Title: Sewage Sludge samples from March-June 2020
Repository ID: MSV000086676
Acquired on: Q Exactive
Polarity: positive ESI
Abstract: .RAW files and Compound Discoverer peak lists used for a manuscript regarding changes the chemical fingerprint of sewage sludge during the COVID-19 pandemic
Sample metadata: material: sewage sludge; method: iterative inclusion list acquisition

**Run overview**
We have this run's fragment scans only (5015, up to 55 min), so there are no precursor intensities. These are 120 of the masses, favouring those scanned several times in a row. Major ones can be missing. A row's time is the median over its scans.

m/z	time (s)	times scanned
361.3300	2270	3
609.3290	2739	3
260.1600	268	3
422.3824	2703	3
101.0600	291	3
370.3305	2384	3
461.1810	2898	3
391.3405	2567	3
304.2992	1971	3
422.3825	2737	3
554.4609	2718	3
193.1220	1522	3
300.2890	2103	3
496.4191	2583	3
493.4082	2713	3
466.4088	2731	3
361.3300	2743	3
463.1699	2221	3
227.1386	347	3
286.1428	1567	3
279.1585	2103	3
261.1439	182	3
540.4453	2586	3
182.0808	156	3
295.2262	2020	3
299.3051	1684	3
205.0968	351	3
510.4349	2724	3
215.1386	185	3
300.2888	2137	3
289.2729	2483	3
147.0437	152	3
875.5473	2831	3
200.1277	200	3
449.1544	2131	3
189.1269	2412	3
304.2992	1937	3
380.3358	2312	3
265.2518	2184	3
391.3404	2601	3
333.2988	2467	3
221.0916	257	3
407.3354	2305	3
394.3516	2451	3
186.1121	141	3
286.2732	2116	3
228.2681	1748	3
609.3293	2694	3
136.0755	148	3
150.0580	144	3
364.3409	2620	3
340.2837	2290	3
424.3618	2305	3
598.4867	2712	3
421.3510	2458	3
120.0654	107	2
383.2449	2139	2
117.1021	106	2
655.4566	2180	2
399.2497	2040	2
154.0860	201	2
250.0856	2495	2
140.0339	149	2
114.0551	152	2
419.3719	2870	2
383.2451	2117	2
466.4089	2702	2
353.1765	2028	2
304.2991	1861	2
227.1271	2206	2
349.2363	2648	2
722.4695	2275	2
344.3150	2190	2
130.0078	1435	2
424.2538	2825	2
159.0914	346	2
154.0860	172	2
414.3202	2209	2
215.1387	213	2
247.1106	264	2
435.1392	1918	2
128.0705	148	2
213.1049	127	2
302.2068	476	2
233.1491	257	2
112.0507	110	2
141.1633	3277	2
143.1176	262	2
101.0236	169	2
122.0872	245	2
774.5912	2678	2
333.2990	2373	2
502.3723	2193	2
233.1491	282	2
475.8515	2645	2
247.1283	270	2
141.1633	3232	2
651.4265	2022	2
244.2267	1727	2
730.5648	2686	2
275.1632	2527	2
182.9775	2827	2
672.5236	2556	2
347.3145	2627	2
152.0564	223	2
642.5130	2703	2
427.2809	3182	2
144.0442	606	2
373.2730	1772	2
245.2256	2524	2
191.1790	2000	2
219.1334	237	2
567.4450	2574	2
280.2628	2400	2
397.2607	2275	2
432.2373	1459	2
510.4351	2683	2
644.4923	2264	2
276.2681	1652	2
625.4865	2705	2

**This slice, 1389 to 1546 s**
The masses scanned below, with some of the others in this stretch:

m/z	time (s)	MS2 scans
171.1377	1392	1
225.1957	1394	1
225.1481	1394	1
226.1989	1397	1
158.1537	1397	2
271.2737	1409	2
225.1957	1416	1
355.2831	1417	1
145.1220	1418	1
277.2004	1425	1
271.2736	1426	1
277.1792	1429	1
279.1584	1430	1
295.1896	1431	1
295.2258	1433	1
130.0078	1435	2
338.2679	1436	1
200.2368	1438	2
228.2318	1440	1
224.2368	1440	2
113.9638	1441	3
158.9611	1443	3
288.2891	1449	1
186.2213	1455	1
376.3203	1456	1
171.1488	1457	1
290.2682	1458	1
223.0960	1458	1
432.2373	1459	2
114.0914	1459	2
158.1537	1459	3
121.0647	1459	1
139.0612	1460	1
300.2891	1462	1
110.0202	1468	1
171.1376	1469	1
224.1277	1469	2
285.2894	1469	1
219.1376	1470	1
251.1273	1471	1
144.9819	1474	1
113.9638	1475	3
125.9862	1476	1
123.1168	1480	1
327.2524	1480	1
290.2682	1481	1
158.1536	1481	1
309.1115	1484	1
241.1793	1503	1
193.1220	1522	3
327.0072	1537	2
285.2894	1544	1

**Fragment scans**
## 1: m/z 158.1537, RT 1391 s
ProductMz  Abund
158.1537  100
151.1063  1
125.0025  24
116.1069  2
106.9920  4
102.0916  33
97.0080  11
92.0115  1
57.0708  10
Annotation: C9H20NO+; most likely C9H19NO as [M+H]+. No structure assigned. Estimated probability 0.85.
Peak formulas, by exact mass: 158.1537 precursor; 116.1069 C6H14NO+ (loss of C3H6); 102.0916 C5H12NO+ (loss of C4H8); 57.0708 C4H9+ (loss of C5H11NO)

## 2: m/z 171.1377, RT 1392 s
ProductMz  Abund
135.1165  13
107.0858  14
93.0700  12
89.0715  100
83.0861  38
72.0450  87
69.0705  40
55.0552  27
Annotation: C10H19O2+; most likely C10H18O2 as [M+H]+. No structure assigned.

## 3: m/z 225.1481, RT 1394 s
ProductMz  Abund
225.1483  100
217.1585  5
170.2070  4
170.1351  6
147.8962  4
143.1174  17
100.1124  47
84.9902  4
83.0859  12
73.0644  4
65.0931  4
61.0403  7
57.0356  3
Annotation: Ion formula probably C13H21O3+. This spectrum alone may not be enough to confirm it.

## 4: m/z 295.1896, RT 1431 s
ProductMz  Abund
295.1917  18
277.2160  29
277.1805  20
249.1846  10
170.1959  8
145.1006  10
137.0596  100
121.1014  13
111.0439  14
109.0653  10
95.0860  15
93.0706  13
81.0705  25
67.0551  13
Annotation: The ion is C17H27O4+. Estimated probability 0.99.
Peak formulas, by exact mass: 295.1917 precursor; 277.1805 C17H25O3+ (loss of H2O); 249.1846 C16H25O2+ (loss of CH2O2); 145.1006 C11H13+ (loss of C6H14O4); 137.0596 C8H9O2+ (loss of C9H18O2); 121.1014 C9H13+ (loss of C8H14O4); 111.0439 C6H7O2+ (loss of C11H20O2); 109.0653 C7H9O+ (loss of C10H18O3); 95.0860 C7H11+; 93.0706 C7H9+; 81.0705 C6H9+; 67.0551 C5H7+

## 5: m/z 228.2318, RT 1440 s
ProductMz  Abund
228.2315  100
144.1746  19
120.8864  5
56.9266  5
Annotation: C14H30NO+; most likely C14H29NO as [M+H]+. No structure assigned. Estimated probability 0.75.
Candidates for C14H29NO [M+H]+, with the chance of each: 3-methyl-N-(7-methyloctyl)butanamide, CC(C)CCCCCCNC(=O)CC(C)C (0.06); 3-methyl-N-nonylbutanamide, CCCCCCCCCNC(=O)CC(C)C (0.04); something else (0.90)
Peak formulas, by exact mass: 228.2315 precursor; 144.1746 C9H22N+ (loss of C5H8O)

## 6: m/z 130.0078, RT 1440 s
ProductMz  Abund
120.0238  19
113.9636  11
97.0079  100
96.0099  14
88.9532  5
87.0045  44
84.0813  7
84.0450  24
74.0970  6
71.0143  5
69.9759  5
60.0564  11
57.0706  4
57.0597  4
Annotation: No confident formula. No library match.

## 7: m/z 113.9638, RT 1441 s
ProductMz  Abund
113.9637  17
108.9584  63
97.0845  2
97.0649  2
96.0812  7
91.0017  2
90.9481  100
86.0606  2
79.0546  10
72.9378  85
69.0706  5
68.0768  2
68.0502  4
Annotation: Reads as iron adduct ion (FeC2H4NO+). Estimated probability 0.97.

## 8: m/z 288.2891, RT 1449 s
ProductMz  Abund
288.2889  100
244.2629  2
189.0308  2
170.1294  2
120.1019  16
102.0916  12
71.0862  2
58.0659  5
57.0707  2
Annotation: C17H38NO2+; most likely C17H38NO2 as [M]+. No structure assigned. Estimated probability 0.86.
Candidates for C17H38NO2 [M]+, with the chance of each: dodecyl-bis(2-hydroxyethyl)-methylazanium, CCCCCCCCCCCC[N+](C)(CCO)CCO (0.50); 2,3-dihydroxypropyl-dodecyl-dimethylazanium, CCCCCCCCCCCC[N+](C)(C)CC(O)CO (0.06); something else (0.44)
Peak formulas, by exact mass: 288.2889 precursor; 120.1019 C5H14NO2+ (loss of C12H24); 102.0916 C5H12NO+ (loss of C12H26O); 71.0862 C5H11+; 58.0659 C3H8N+; 57.0707 C4H9+

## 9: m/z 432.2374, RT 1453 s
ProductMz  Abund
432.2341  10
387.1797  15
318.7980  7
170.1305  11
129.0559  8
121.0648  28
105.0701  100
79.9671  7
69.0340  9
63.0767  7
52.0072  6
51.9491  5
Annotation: Ion formula probably C24H34NO6+. Estimated probability 0.85.
Peak formulas, by exact mass: 432.2341 precursor; 387.1797 C22H27O6+ (loss of C2H7N); 129.0559 C6H9O3+; 121.0648 C8H9O+; 105.0701 C8H9+; 69.0340 C4H5O+

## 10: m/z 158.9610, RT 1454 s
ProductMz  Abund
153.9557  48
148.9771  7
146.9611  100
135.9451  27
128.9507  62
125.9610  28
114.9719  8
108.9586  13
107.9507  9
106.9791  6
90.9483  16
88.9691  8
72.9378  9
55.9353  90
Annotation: Reads as inorganic or metal-containing ion. Estimated probability 0.80.

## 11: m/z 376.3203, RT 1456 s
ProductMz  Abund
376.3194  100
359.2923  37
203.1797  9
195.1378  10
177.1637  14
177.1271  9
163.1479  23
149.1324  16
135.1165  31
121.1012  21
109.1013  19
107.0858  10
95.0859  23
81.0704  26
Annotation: Small ions: 163.1479 C12H19+, 149.1324 C11H17+, 121.1012 C9H13+, 109.1013 C8H13+, 107.0858 C8H11+, 95.0859 C7H11+, 81.0704 C6H9+. No confident formula. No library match.

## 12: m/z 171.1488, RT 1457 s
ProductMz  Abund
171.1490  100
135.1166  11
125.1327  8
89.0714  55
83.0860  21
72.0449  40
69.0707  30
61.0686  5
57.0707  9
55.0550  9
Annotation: Tentatively 3-Cyclohexyl-1,1-dimethylurea, CN(C)C(=O)NC1CCCCC1 (C9H18N2O, [M+H]+). Estimated probability 0.61.
Candidates for C9H18N2O [M+H]+, with the chance of each: 3-Cyclohexyl-1,1-dimethylurea, CN(C)C(=O)NC1CCCCC1 (0.61); something else (0.39)
Peak formulas, by exact mass: 171.1490 precursor; 89.0714 C3H9N2O+ (loss of C6H10); 83.0860 C6H11+ (loss of C3H8N2O); 72.0449 C3H6NO+ (loss of C6H13N); 69.0707 C5H9+ (loss of C4H10N2O); 57.0707 C4H9+ (loss of C5H10N2O); 55.0550 C4H7+ (loss of C5H12N2O)

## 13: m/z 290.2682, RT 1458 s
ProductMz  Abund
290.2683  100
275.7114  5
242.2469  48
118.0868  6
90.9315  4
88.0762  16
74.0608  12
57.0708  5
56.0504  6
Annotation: The ion is C16H36NO3+. This scan alone may not settle the call.

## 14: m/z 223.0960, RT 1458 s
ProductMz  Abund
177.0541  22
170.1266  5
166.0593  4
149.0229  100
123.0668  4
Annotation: Tentatively Diethyl phthalate, CCOC(=O)c1ccccc1C(=O)OCC (C12H14O4, [M+H]+). Estimated probability 0.68.
Candidates for C12H14O4 [M+H]+, with the chance of each: Diethyl phthalate, CCOC(=O)c1ccccc1C(=O)OCC (0.68); Monobutyl phthalate, CCCCOC(=O)c1ccccc1C(=O)O (0.07); something else (0.25)
Peak formulas, by exact mass: 177.0541 C10H9O3+ (loss of C2H6O); 149.0229 C8H5O3+ (loss of C4H10O)

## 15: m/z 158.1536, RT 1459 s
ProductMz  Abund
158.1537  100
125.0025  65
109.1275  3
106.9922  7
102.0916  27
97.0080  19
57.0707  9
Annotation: C9H20NO+; most likely C9H19NO as [M+H]+. No structure assigned.

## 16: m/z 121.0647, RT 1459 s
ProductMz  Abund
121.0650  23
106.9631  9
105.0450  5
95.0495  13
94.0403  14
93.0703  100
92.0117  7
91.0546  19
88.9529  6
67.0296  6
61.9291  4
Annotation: Ion formula probably C8H9O+. May be an in-source fragment. Estimated probability 0.79.
Peak formulas, by exact mass: 121.0650 precursor; 95.0495 C6H7O+ (loss of C2H2); 93.0703 C7H9+ (loss of CO); 91.0546 C7H7+ (loss of CH2O)

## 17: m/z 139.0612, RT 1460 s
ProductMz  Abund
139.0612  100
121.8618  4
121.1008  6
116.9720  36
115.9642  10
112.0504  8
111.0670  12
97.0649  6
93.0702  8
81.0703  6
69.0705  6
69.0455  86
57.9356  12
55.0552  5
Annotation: Losses from the precursor: CO to 111.0670. Small ions: 112.0504 C4H6N3O+, 111.0670 C4H7N4+, 97.0649 C6H9O+, 93.0702 C7H9+, 69.0705 C5H9+. No confident formula. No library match.

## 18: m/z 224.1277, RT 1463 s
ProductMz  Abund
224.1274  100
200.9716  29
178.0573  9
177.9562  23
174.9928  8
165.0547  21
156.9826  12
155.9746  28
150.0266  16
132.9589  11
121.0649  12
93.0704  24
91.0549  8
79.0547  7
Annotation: Ion formula probably C12H18NO3+.

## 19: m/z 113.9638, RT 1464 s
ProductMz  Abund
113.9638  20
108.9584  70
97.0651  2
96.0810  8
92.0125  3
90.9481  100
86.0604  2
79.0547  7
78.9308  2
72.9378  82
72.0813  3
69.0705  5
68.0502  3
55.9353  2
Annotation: Reads as iron adduct ion (FeC2H4NO+). Estimated probability 0.97.

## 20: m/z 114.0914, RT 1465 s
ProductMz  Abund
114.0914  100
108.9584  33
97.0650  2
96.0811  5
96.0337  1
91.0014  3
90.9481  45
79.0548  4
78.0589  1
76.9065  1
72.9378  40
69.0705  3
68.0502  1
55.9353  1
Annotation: Ion formula probably C6H12NO+. Some main peaks are unassigned, so the spectrum may be mixed.

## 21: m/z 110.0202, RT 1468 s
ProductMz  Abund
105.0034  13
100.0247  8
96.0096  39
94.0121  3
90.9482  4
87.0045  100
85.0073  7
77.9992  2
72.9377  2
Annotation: Reads as inorganic or metal-containing ion. Estimated probability 0.92.

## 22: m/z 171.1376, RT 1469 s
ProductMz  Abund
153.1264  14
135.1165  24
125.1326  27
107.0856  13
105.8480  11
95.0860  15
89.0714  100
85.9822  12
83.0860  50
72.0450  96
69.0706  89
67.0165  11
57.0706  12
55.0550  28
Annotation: C10H19O2+; most likely C10H18O2 as [M+H]+. No structure assigned. Estimated probability 0.97.
Candidates for C10H18O2 [M+H]+, with the chance of each: 3-hexenyl butyrate, CCC=CCCOC(=O)CCC (0.24); delta-Decalactone, CCCCCC1CCCC(=O)O1 (0.10); Citronellic acid, CC(C)=CCCC(C)CC(=O)O (0.06); 3Z-Hexenyl isobutyrate, CCC=CCCOC(=O)C(C)C (0.04); something else (0.56)
Peak formulas, by exact mass: 135.1165 C10H15+ (loss of 2 H2O); 125.1326 C9H17+ (loss of CH2O2); 107.0856 C8H11+; 95.0860 C7H11+ (loss of C3H8O2); 83.0860 C6H11+ (loss of C4H8O2); 69.0706 C5H9+ (loss of C5H10O2); 57.0706 C4H9+ (loss of C6H10O2); 55.0550 C4H7+ (loss of C6H12O2)

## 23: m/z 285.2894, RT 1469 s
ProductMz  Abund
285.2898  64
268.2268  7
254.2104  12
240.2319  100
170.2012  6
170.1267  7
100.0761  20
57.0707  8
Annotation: [M+H]+ of C17H36N2O; probably N-[3-(Dimethylamino)propyl]dodecanamide, CCCCCCCCCCCC(=O)NCCCN(C)C or a near isomer. Estimated probability 0.81.
Peak formulas, by exact mass: 285.2898 precursor; 240.2319 C15H30NO+ (loss of C2H7N); 100.0761 C5H10NO+ (loss of C12H27N); 57.0707 C4H9+

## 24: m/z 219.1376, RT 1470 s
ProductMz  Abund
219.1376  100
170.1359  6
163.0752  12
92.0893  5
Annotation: Ion formula probably C14H19O2+. Estimated probability 0.90.
Peak formulas, by exact mass: 219.1376 precursor; 163.0752 C10H11O2+ (loss of C4H8)

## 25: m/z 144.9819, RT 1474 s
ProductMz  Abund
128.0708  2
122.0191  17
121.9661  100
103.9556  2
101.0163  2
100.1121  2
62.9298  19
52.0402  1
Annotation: Reads as inorganic or metal-containing ion. Estimated probability 0.80.

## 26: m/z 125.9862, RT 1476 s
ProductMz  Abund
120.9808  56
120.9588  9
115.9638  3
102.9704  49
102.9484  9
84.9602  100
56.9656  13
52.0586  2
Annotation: Reads as inorganic or metal-containing ion. Estimated probability 0.80.

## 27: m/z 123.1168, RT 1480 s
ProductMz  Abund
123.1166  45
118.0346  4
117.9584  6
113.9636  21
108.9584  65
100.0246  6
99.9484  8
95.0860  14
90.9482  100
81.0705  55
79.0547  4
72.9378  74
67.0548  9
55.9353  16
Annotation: Ion formula probably C9H15+. This spectrum alone may not be enough to confirm it.

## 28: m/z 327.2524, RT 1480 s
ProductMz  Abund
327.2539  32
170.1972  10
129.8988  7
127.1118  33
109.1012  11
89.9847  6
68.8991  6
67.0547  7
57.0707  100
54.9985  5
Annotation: Ion formula probably C19H35O4+.
Peak formulas, by exact mass: 327.2539 precursor; 127.1118 C8H15O+; 109.1012 C8H13+; 67.0547 C5H7+; 57.0707 C4H9+

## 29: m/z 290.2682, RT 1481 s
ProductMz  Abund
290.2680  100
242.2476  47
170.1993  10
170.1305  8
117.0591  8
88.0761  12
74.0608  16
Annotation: Tentatively N,N-bis(2-hydroxyethyl)dodecan-1-amine oxide, CCCCCCCCCCCC[N+]([O-])(CCO)CCO or a related isomer (C16H35NO3, [M+H]+). Estimated probability 0.58.
Peak formulas, by exact mass: 290.2680 precursor; 242.2476 C15H32NO+ (loss of CH4O2); 88.0761 C4H10NO+; 74.0608 C3H8NO+

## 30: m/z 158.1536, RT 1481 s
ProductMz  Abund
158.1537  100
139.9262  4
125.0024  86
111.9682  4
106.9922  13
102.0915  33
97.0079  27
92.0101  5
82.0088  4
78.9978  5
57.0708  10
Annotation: C9H20NO+; most likely C9H19NO as [M+H]+. No structure assigned.

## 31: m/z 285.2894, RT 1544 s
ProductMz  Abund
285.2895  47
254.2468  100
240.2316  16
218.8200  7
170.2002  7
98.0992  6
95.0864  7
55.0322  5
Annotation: Ion formula probably C17H37N2O+.

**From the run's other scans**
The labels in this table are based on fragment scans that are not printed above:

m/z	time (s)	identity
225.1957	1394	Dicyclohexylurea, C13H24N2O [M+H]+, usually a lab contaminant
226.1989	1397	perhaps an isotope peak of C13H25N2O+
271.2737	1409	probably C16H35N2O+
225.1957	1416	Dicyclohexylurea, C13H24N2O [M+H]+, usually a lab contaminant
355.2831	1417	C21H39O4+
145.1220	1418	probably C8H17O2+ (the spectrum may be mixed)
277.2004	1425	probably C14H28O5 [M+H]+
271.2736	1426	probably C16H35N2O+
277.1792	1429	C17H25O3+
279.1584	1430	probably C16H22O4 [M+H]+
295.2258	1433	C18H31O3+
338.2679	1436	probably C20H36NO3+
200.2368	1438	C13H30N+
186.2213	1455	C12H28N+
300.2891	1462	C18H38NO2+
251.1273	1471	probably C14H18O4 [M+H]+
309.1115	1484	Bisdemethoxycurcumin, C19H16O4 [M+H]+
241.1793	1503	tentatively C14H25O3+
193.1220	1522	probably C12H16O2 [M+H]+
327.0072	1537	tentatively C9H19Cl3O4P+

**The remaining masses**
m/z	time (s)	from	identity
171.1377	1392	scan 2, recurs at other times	probably C10H18O2 [M+H]+ (perhaps background, or a peak's tail)
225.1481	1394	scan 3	tentatively C13H21O3+
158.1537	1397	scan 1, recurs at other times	probably C9H19NO [M+H]+ (perhaps background, or a peak's tail)
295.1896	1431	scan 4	C17H27O4+
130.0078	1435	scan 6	not assigned
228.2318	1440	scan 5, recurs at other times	probably C14H29NO [M+H]+ (perhaps background, or a peak's tail)
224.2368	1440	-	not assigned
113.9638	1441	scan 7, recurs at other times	probably an iron adduct ion (perhaps background, or a peak's tail)
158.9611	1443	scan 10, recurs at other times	probably an inorganic or metal-containing ion (perhaps background, or a peak's tail)
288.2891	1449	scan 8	probably C17H38NO2 [M]+
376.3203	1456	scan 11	not assigned
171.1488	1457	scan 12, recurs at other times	tentatively 3-Cyclohexyl-1,1-dimethylurea, C9H18N2O [M+H]+ (perhaps background, or a peak's tail)
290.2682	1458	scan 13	probably C16H36NO3+
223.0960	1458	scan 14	tentatively Diethyl phthalate, C12H14O4 [M+H]+, usually a lab contaminant
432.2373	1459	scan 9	tentatively C24H34NO6+
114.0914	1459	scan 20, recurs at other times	tentatively C6H12NO+ (the spectrum may be mixed) (perhaps background, or a peak's tail)
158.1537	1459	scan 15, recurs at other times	probably C9H19NO [M+H]+ (perhaps background, or a peak's tail)
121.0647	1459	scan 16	tentatively C8H9O+
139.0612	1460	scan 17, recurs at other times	not assigned (perhaps background, or a peak's tail)
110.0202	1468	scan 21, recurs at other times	probably an inorganic or metal-containing ion (perhaps background, or a peak's tail)
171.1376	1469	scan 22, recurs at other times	probably C10H18O2 [M+H]+ (perhaps background, or a peak's tail)
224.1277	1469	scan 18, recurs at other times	tentatively C12H18NO3+ (perhaps background, or a peak's tail)
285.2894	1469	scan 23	likely N-[3-(Dimethylamino)propyl]dodecanamide or an isomer, C17H36N2O [M+H]+, usually a lab contaminant
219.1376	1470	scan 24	tentatively C14H19O2+
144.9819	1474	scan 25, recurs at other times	probably an inorganic or metal-containing ion (perhaps background, or a peak's tail)
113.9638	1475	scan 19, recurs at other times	probably an iron adduct ion (perhaps background, or a peak's tail)
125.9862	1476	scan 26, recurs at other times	probably an inorganic or metal-containing ion (perhaps background, or a peak's tail)
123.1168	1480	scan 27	tentatively C9H15+
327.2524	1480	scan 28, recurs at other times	tentatively C19H35O4+ (perhaps background, or a peak's tail)
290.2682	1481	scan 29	tentatively N,N-bis(2-hydroxyethyl)dodecan-1-amine oxide or an isomer, C16H35NO3 [M+H]+, usually a lab contaminant
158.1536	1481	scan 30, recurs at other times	probably C9H19NO [M+H]+ (perhaps background, or a peak's tail)
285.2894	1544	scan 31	tentatively C17H37N2O+